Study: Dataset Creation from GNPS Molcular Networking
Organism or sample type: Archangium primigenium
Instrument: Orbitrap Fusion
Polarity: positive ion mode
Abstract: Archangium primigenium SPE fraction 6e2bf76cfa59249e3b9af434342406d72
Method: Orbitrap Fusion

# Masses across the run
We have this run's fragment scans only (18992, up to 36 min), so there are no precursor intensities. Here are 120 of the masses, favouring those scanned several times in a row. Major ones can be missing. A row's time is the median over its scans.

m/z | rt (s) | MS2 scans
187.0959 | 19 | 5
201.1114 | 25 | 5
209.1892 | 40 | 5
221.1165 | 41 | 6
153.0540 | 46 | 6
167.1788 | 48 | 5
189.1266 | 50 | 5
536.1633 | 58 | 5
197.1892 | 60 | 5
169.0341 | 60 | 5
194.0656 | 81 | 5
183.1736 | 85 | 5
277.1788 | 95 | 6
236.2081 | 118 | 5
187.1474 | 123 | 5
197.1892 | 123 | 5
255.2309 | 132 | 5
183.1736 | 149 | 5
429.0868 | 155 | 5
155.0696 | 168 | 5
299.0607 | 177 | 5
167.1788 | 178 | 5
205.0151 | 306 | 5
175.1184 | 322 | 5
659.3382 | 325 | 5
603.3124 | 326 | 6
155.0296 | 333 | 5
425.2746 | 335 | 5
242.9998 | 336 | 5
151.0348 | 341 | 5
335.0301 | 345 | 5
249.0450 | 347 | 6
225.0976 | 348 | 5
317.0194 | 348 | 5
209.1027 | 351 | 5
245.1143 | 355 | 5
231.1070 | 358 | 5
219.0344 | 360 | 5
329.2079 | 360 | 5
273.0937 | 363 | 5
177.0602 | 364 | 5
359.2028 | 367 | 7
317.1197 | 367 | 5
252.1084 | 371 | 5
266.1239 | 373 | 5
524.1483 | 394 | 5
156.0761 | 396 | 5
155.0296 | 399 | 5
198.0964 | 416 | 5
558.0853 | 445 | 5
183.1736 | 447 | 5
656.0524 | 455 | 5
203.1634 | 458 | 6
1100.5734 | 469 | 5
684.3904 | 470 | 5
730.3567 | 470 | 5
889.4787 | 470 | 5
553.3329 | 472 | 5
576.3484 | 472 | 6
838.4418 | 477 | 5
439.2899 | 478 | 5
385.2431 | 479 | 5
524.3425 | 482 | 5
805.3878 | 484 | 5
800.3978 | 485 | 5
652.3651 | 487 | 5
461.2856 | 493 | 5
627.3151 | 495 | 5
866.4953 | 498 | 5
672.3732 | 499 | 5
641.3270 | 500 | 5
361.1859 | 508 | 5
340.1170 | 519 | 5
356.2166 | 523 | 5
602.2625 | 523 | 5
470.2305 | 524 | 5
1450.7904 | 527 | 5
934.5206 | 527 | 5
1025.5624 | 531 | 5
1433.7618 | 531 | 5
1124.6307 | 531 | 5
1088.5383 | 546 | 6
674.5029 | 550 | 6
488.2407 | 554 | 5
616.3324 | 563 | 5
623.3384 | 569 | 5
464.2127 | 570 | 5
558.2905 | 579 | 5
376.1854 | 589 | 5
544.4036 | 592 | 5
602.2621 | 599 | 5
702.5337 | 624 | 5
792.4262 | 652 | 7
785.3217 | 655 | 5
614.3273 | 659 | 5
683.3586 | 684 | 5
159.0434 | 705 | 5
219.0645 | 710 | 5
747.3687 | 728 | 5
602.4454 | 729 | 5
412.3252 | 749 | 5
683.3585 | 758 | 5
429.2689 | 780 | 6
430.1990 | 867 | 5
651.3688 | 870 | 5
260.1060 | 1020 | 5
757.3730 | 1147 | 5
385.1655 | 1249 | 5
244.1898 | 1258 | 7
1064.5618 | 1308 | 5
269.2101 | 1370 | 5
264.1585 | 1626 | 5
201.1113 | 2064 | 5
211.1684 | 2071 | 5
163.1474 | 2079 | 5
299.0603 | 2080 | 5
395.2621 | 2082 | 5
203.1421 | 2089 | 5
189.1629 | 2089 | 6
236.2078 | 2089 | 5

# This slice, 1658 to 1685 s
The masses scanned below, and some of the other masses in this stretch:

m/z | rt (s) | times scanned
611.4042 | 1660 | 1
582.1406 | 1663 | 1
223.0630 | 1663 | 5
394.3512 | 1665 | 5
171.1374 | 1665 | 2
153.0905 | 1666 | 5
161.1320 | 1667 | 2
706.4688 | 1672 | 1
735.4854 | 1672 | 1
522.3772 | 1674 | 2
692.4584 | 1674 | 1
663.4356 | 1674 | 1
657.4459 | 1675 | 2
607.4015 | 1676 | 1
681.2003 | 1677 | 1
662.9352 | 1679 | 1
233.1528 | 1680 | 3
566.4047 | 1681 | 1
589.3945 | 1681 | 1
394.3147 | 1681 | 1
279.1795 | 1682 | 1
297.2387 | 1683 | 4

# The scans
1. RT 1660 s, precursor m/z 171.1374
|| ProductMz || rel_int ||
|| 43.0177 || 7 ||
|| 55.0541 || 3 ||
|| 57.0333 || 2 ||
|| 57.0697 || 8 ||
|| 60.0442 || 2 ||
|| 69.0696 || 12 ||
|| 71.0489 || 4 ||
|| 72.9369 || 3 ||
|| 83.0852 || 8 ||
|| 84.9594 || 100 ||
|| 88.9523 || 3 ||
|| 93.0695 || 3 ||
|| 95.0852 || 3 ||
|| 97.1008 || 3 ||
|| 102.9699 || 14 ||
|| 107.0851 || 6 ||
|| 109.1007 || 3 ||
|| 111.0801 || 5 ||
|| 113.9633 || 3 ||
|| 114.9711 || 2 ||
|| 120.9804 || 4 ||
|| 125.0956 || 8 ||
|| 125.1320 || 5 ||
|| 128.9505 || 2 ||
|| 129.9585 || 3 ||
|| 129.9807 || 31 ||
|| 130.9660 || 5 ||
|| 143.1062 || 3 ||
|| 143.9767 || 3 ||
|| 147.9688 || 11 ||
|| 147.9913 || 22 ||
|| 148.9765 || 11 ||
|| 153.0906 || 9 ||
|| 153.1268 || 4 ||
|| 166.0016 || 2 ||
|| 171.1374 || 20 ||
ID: Likely formula C10H18O2 ([M+H]+, ion C10H19O2+). Much of the strong signal is not assigned to this ion.

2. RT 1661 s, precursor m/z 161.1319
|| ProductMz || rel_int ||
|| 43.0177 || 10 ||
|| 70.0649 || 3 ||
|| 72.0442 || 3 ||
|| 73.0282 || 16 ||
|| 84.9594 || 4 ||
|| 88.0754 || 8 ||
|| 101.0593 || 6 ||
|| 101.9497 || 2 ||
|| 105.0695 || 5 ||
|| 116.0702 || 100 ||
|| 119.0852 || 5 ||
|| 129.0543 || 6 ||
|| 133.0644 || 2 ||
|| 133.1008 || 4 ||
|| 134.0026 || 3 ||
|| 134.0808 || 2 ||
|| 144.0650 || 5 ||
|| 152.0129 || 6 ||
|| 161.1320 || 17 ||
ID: Ion formula probably C12H17+. The call may need more than this one scan. Much of the strong signal is not assigned to this ion.

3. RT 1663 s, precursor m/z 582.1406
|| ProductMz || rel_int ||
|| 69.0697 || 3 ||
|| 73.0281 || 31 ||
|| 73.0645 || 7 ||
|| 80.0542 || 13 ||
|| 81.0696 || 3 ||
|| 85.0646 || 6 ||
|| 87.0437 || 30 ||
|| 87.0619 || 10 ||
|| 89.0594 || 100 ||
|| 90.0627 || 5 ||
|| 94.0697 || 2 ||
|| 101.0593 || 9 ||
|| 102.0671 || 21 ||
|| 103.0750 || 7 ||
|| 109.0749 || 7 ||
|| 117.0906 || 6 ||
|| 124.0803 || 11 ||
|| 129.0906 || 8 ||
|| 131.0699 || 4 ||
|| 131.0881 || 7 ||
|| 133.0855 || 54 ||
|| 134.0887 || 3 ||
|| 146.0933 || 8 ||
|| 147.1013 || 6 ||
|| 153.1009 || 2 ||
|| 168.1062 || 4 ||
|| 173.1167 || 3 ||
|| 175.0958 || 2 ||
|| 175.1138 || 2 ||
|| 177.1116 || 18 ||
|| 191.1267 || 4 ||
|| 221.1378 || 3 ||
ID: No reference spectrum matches. Formula candidates: C29H28NO10S+, score 0.51; C23H29NNaO15+, score 0.43. If right, neutral C29H27NO10S, [M+H]+. Under C29H28NO10S+: fragments: 177.1116 C8H17O4+, 147.1013 C7H15O3+, 133.0855 C6H13O3+, 131.0881 C7H15S+, 129.0906 C7H13O2+, 117.0906 C6H13O2+, 103.0750 C5H11O2+, 101.0593 C5H9O2+, 89.0594 C4H9O2+, 87.0437 C4H7O2+, 85.0646 C5H9O+, 73.0645 C4H9O+, 73.0281 C3H5O2+.

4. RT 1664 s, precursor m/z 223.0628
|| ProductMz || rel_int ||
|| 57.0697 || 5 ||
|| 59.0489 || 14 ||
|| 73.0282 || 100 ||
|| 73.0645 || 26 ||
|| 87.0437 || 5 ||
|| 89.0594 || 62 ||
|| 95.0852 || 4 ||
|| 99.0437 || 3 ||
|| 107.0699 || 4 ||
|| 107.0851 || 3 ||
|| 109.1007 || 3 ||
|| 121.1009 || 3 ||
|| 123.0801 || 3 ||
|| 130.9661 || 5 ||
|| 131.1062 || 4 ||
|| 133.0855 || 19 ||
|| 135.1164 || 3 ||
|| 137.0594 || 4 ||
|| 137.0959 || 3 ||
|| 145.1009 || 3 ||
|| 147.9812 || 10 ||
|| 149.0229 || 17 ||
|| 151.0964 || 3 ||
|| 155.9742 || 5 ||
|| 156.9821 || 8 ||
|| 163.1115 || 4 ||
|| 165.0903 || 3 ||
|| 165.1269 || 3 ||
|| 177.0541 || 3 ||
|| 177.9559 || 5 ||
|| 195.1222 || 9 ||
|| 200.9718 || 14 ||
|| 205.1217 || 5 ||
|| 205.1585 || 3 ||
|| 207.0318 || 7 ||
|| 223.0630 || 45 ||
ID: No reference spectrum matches. Formula: undetermined. Small ions: 133.0855 C6H13O3+, 89.0594 C4H9O2+, 87.0437 C4H7O2+, 73.0645 C4H9O+, 73.0282 C3H5O2+, 59.0489 C3H7O+. Often a marker: 133.0855 (polyethylene glycol unit), 89.0594 (polyethylene glycol unit); isomers are possible.

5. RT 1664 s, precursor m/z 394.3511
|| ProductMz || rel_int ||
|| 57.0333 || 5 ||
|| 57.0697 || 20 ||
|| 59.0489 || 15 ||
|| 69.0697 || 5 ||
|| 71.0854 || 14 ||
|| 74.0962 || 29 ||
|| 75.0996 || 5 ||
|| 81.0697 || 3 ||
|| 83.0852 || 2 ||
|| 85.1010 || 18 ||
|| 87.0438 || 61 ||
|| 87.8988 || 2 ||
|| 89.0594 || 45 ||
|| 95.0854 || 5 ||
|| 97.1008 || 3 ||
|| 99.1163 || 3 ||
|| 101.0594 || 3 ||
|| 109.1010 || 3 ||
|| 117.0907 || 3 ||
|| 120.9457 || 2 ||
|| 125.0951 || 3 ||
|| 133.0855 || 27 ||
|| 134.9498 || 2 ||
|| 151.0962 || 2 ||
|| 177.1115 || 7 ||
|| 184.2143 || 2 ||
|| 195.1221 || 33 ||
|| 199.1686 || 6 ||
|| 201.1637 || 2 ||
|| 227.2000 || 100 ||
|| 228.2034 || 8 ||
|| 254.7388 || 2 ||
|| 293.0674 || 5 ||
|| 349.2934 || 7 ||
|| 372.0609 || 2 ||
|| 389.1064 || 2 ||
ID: Ion formula probably C21H48NO5+. (p = 0.84).
Fragment ions: 349.2934 C19H41O5+ (C2H7N lost); 199.1686 C12H23O2+; 195.1221 C8H19O5+ (C13H29N lost); 95.0854 C7H11+; 87.0438 C4H7O2+; 85.1010 C6H13+; 71.0854 C5H11+; 69.0697 C5H9+; 59.0489 C3H7O+; 57.0697 C4H9+; 57.0333 C3H5O+

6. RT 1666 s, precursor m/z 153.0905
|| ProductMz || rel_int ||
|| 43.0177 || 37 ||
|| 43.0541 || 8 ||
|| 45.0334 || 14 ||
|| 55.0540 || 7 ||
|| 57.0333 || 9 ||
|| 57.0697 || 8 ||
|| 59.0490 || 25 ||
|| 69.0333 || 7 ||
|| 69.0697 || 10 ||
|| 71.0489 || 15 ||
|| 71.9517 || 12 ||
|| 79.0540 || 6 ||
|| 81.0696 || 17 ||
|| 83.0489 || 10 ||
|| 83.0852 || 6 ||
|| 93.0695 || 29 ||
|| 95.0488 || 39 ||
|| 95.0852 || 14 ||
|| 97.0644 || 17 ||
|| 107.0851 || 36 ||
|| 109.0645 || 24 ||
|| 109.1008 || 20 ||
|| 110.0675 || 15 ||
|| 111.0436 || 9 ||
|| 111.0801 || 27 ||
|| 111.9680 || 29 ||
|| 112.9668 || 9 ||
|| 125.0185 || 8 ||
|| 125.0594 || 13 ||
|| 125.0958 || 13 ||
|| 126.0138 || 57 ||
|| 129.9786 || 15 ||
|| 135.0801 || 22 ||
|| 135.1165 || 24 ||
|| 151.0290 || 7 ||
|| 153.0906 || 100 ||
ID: Likely formula C9H12O2 ([M+H]+, ion C9H13O2+). (p = 0.94).
Fragment ions: 153.0906 C9H13O2+ precursor; 135.0801 C9H11O+ (H2O lost); 125.0958 C8H13O+ (CO lost); 125.0594 C7H9O2+ (C2H4 lost); 111.0801 C7H11O+ (C2H2O lost); 111.0436 C6H7O2+ (C3H6 lost); 109.1008 C8H13+ (CO2 lost); 109.0645 C7H9O+ (C2H4O lost); 107.0851 C8H11+ (CH2O2 lost); 97.0644 C6H9O+ (C3H4O lost); 95.0852 C7H11+ (C2H2O2 lost); 95.0488 C6H7O+ (C3H6O lost); 93.0695 C7H9+ (C2H4O2 lost); 83.0852 C6H11+ (C3H2O2 lost); 83.0489 C5H7O+ (C4H6O lost); 81.0696 C6H9+ (C3H4O2 lost); 79.0540 C6H7+ (C3H6O2 lost); 71.0489 C4H7O+ (C5H6O lost); 69.0697 C5H9+ (C4H4O2 lost); 69.0333 C4H5O+ (C5H8O lost); 59.0490 C3H7O+ (C6H6O lost); 57.0697 C4H9+ (C5H4O2 lost); 57.0333 C3H5O+ (C6H8O lost); 55.0540 C4H7+ (C5H6O2 lost); 45.0334 C2H5O+ (C7H8O lost); 43.0541 C3H7+ (C6H6O2 lost); 43.0177 C2H3O+ (C7H10O lost)

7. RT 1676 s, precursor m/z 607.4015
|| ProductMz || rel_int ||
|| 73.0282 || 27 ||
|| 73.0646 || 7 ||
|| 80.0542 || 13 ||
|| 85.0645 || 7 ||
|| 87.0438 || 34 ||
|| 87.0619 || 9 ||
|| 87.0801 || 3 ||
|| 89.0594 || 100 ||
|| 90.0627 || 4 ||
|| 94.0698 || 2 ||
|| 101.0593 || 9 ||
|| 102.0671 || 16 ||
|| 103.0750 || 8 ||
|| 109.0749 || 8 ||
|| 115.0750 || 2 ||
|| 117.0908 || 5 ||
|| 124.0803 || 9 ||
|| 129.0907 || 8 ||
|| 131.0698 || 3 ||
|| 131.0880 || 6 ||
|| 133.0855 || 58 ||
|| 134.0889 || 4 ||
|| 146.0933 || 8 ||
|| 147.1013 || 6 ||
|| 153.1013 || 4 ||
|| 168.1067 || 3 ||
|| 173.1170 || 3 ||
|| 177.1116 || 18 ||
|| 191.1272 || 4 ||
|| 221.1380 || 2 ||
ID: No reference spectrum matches. Formula candidates: C31H59O11+, score 0.17. Small ions: 147.1013 C7H15O3+, 133.0855 C6H13O3+, 129.0907 C7H13O2+, 117.0908 C6H13O2+, 103.0750 C5H11O2+, 101.0593 C5H9O2+, 89.0594 C4H9O2+, 87.0438 C4H7O2+, 85.0645 C5H9O+, 73.0646 C4H9O+, 73.0282 C3H5O2+. Often a marker: 133.0855 (polyethylene glycol unit), 89.0594 (polyethylene glycol unit); isomers are possible.

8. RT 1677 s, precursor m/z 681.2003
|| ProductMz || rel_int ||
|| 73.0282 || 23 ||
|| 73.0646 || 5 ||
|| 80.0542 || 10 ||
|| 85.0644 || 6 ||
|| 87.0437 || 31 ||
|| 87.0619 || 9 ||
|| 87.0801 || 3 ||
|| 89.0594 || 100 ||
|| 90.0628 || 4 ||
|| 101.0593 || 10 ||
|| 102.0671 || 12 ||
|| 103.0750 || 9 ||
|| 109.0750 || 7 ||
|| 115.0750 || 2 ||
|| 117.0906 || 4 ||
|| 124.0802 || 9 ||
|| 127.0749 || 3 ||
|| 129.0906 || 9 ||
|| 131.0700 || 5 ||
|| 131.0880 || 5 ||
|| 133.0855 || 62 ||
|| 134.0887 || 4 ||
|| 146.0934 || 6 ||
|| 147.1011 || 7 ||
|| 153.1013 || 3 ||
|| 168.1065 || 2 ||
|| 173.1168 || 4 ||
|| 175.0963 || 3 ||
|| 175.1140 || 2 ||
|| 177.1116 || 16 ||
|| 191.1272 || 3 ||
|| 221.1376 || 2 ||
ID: Best formula C31H36O17 as [M+H]+; not identified further.
Fragment ions: 177.1116 C8H17O4+; 147.1011 C7H15O3+; 133.0855 C6H13O3+; 131.0700 C6H11O3+; 129.0906 C7H13O2+; 103.0750 C5H11O2+; 101.0593 C5H9O2+; 89.0594 C4H9O2+; 87.0437 C4H7O2+; 85.0644 C5H9O+; 73.0646 C4H9O+; 73.0282 C3H5O2+

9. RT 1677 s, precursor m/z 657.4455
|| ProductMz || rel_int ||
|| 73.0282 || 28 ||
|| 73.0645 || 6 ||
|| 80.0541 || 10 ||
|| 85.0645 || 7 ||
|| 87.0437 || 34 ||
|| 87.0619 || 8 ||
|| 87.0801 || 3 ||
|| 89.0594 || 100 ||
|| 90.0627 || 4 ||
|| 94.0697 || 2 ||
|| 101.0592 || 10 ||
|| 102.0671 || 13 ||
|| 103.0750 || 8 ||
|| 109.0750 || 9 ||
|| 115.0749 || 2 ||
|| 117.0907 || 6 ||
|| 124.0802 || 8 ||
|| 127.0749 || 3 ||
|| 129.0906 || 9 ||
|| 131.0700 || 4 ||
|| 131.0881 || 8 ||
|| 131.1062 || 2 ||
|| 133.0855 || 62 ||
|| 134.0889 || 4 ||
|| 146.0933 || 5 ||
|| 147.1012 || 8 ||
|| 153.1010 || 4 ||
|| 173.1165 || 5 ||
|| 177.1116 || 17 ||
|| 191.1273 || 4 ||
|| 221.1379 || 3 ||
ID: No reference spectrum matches. Formula: undetermined. Small ions: 147.1012 C7H15O3+, 133.0855 C6H13O3+, 129.0906 C7H13O2+, 117.0907 C6H13O2+, 103.0750 C5H11O2+, 101.0592 C5H9O2+, 89.0594 C4H9O2+, 87.0437 C4H7O2+, 85.0645 C5H9O+, 73.0645 C4H9O+, 73.0282 C3H5O2+. Often a marker: 133.0855 (polyethylene glycol unit), 89.0594 (polyethylene glycol unit); isomers are possible.

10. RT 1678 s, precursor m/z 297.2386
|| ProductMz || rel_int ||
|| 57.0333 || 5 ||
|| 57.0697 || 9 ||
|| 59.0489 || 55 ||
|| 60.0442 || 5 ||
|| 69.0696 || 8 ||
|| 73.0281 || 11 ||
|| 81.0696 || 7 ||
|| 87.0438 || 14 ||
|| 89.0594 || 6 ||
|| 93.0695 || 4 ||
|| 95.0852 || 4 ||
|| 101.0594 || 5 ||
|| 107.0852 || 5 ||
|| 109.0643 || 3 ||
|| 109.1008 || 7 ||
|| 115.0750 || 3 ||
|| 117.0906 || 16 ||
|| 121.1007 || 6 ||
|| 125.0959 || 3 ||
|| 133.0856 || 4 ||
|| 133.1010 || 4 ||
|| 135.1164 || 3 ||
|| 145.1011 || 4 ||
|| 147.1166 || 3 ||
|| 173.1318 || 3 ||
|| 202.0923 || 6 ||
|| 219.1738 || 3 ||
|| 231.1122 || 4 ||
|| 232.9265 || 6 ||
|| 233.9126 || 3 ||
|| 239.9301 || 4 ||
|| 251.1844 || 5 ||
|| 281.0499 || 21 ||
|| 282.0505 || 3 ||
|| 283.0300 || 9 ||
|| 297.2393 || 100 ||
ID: Ion formula probably C16H34NaO3+. Another ion of the same compound would help confirm this. (p = 0.71).
Fragment ions: 297.2393 C16H34NaO3+ precursor; 135.1164 C10H15+; 125.0959 C8H13O+; 121.1007 C9H13+; 117.0906 C6H13O2+ (C10H21NaO lost); 115.0750 C6H11O2+; 109.1008 C8H13+; 107.0852 C8H11+; 101.0594 C5H9O2+; 95.0852 C7H11+; 93.0695 C7H9+; 87.0438 C4H7O2+; 81.0696 C6H9+; 73.0281 C3H5O2+; 69.0696 C5H9+; 59.0489 C3H7O+; 57.0697 C4H9+; 57.0333 C3H5O+

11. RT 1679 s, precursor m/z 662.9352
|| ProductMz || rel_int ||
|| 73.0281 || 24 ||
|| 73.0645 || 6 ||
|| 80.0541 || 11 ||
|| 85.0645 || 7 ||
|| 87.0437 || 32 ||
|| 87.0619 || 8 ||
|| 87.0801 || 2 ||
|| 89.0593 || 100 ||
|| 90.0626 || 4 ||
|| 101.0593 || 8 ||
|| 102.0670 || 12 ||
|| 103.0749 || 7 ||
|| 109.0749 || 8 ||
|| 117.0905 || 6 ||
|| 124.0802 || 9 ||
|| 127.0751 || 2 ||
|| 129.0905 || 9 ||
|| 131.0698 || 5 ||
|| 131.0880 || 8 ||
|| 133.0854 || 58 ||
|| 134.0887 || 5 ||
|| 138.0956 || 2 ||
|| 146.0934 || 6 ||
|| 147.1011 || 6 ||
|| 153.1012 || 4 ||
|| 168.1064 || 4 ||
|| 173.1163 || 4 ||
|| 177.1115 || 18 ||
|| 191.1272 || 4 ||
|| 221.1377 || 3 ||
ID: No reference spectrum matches. Formula: undetermined. Small ions: 147.1011 C7H15O3+, 133.0854 C6H13O3+, 129.0905 C7H13O2+, 117.0905 C6H13O2+, 103.0749 C5H11O2+, 101.0593 C5H9O2+, 89.0593 C4H9O2+, 87.0437 C4H7O2+, 85.0645 C5H9O+, 73.0645 C4H9O+, 73.0281 C3H5O2+. Often a marker: 133.0854 (polyethylene glycol unit), 89.0593 (polyethylene glycol unit); isomers are possible.

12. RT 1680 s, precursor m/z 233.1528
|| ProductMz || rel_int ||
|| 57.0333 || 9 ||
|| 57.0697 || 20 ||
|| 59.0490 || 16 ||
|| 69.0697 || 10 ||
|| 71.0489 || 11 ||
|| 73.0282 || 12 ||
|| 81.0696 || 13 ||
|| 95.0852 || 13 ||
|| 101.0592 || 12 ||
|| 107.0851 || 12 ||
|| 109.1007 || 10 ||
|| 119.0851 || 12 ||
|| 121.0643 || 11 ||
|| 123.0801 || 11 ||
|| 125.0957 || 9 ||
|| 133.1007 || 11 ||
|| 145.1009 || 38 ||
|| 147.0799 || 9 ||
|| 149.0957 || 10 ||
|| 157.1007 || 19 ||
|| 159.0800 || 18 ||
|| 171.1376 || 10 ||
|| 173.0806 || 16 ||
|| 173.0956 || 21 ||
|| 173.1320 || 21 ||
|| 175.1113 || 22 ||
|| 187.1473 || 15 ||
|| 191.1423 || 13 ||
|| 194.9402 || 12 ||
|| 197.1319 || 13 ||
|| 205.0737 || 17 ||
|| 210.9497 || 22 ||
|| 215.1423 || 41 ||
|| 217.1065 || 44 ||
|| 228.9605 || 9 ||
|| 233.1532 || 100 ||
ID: The ion is C15H21O2+. (p = 1.00).
Fragment ions: 233.1532 C15H21O2+ precursor; 215.1423 C15H19O+ (H2O lost); 197.1319 C15H17+ (2 H2O lost); 191.1423 C13H19O+ (C2H2O lost); 187.1473 C14H19+ (CH2O2 lost); 175.1113 C12H15O+ (C3H6O lost); 173.1320 C13H17+ (C2H4O2 lost); 173.0956 C12H13O+ (C3H8O lost); 159.0800 C11H11O+ (C4H10O lost); 157.1007 C12H13+ (C3H8O2 lost); 149.0957 C10H13O+ (C5H8O lost); 147.0799 C10H11O+ (C5H10O lost); 145.1009 C11H13+ (C4H8O2 lost); 133.1007 C10H13+ (C5H8O2 lost); 125.0957 C8H13O+ (C7H8O lost); 123.0801 C8H11O+ (C7H10O lost); 121.0643 C8H9O+ (C7H12O lost); 119.0851 C9H11+ (C6H10O2 lost); 109.1007 C8H13+ (C7H8O2 lost); 107.0851 C8H11+ (C7H10O2 lost); 101.0592 C5H9O2+ (C10H12 lost); 95.0852 C7H11+ (C8H10O2 lost); 81.0696 C6H9+ (C9H12O2 lost); 73.0282 C3H5O2+ (C12H16 lost); 71.0489 C4H7O+ (C11H14O lost); 69.0697 C5H9+ (C10H12O2 lost); 59.0490 C3H7O+ (C12H14O lost); 57.0697 C4H9+ (C11H12O2 lost); 57.0333 C3H5O+ (C12H16O lost)

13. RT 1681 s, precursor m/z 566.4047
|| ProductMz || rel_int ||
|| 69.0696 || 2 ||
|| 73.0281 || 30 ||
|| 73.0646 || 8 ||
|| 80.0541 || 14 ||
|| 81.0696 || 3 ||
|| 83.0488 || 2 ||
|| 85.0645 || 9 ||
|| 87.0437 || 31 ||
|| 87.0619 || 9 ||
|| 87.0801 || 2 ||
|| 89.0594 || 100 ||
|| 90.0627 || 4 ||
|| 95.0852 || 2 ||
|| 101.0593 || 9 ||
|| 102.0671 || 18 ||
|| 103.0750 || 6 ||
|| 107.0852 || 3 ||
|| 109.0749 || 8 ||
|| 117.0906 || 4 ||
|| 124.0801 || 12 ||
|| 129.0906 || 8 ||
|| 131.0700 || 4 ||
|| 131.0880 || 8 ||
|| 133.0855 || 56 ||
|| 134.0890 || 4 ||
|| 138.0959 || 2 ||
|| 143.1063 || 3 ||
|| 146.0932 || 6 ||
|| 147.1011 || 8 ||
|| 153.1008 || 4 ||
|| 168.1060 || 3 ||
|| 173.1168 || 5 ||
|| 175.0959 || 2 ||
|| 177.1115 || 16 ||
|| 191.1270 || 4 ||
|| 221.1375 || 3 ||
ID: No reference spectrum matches. Formula candidates: C32H56NO7+, score 0.13. Small ions: 147.1011 C7H15O3+, 133.0855 C6H13O3+, 129.0906 C7H13O2+, 103.0750 C5H11O2+, 101.0593 C5H9O2+, 89.0594 C4H9O2+, 87.0437 C4H7O2+, 85.0645 C5H9O+, 73.0646 C4H9O+, 73.0281 C3H5O2+. Often a marker: 133.0855 (polyethylene glycol unit), 89.0594 (polyethylene glycol unit); isomers are possible.

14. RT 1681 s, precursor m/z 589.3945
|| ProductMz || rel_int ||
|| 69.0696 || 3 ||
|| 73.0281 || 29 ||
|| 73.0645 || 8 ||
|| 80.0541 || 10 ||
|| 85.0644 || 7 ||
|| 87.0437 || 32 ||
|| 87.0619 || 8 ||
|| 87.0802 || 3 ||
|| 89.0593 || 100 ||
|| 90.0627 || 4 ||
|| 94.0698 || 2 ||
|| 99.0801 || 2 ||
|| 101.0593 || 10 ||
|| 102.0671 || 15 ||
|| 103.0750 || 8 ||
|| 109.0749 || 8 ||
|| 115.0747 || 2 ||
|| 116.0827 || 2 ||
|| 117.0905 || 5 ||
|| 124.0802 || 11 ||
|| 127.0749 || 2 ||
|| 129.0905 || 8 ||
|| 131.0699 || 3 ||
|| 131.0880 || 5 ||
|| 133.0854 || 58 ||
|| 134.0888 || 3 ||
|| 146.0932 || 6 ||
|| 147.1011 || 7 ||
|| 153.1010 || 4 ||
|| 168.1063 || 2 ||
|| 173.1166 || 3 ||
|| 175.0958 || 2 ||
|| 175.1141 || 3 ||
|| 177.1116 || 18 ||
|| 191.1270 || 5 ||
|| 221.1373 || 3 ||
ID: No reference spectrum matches. Formula candidates: C30H58N2O7P+, score 0.12. Small ions: 147.1011 C7H15O3+, 133.0854 C6H13O3+, 129.0905 C7H13O2+, 117.0905 C6H13O2+, 103.0750 C5H11O2+, 101.0593 C5H9O2+, 89.0593 C4H9O2+, 87.0437 C4H7O2+, 85.0644 C5H9O+, 73.0645 C4H9O+, 73.0281 C3H5O2+. Often a marker: 133.0854 (polyethylene glycol unit), 89.0593 (polyethylene glycol unit); isomers are possible.

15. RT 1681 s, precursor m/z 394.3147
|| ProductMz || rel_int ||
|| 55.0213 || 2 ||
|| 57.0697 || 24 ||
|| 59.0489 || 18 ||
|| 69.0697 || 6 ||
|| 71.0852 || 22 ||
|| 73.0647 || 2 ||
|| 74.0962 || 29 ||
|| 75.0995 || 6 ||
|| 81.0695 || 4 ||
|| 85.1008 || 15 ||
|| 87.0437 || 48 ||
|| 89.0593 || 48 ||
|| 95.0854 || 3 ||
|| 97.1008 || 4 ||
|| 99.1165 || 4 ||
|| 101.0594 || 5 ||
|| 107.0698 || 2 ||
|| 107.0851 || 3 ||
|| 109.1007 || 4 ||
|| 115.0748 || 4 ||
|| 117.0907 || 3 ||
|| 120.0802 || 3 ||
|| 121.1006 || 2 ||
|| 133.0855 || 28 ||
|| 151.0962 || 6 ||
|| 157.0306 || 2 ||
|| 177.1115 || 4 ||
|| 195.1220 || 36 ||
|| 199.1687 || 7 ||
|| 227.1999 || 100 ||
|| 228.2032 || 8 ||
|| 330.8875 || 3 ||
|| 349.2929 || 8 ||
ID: Ion formula probably C20H44NO6+. (p = 0.84).
Fragment ions: 349.2929 C19H41O5+ (CH3NO lost); 199.1687 C12H23O2+; 195.1220 C8H19O5+ (C12H25NO lost); 177.1115 C8H17O4+; 151.0962 C6H15O4+; 133.0855 C6H13O3+; 101.0594 C5H9O2+; 99.1165 C7H15+; 89.0593 C4H9O2+; 87.0437 C4H7O2+; 85.1008 C6H13+; 71.0852 C5H11+; 69.0697 C5H9+; 59.0489 C3H7O+; 57.0697 C4H9+

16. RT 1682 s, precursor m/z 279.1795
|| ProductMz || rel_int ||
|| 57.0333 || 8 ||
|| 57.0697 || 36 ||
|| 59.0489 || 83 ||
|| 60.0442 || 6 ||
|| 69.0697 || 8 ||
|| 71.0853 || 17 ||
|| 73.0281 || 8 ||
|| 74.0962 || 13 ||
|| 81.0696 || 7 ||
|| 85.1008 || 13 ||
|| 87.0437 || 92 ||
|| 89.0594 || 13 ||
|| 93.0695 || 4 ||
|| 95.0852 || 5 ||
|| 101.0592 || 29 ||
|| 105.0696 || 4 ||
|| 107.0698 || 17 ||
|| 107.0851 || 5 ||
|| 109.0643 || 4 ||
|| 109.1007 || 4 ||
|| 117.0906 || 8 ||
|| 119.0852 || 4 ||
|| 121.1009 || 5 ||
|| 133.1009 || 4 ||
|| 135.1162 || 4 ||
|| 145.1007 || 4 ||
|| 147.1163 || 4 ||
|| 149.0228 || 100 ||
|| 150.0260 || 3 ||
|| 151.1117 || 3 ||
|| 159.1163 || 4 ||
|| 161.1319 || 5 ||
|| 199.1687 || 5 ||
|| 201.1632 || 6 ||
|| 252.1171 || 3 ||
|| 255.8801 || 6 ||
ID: The ion is C13H27O6+. (p = 0.91).
Fragment ions: 199.1687 C12H23O2+ (CH4O4 lost); 161.1319 C12H17+; 159.1163 C12H15+; 135.1162 C10H15+; 133.1009 C10H13+; 121.1009 C9H13+; 119.0852 C9H11+; 117.0906 C6H13O2+ (C7H14O4 lost); 109.1007 C8H13+; 107.0851 C8H11+; 107.0698 C4H11O3+ (C9H16O3 lost); 101.0592 C5H9O2+ (C8H18O4 lost); 95.0852 C7H11+; 89.0594 C4H9O2+ (C9H18O4 lost); 87.0437 C4H7O2+ (C9H20O4 lost); 85.1008 C6H13+ (C7H14O6 lost); 81.0696 C6H9+; 73.0281 C3H5O2+; 71.0853 C5H11+; 69.0697 C5H9+; 59.0489 C3H7O+; 57.0697 C4H9+; 57.0333 C3H5O+

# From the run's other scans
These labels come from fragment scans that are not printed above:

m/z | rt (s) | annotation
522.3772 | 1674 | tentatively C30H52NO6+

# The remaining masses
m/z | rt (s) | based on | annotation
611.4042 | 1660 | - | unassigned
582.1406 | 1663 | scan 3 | unassigned
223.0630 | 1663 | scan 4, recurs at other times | unassigned (perhaps background, or a peak's tail)
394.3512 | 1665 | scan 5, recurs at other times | tentatively C21H48NO5+ (perhaps background, or a peak's tail)
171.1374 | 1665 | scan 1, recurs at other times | probably C10H18O2 [M+H]+ (the spectrum may be mixed) (perhaps background, or a peak's tail)
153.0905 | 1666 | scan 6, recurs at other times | probably C9H12O2 [M+H]+ (perhaps background, or a peak's tail)
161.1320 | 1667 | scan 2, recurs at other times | tentatively C12H17+ (the spectrum may be mixed) (perhaps background, or a peak's tail)
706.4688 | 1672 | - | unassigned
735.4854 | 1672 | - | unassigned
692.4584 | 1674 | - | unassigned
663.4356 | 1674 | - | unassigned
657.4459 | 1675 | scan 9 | unassigned
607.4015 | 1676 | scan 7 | unassigned
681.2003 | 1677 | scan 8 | probably C31H36O17 [M+H]+
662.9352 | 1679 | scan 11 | unassigned
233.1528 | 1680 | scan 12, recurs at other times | C15H21O2+ (perhaps background, or a peak's tail)
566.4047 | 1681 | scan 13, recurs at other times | unassigned (perhaps background, or a peak's tail)
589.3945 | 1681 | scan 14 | unassigned
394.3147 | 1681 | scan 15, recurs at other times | tentatively C20H44NO6+ (perhaps background, or a peak's tail)
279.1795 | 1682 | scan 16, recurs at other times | C13H27O6+ (perhaps background, or a peak's tail)
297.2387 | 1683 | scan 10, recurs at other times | tentatively C16H34NaO3+ (perhaps background, or a peak's tail)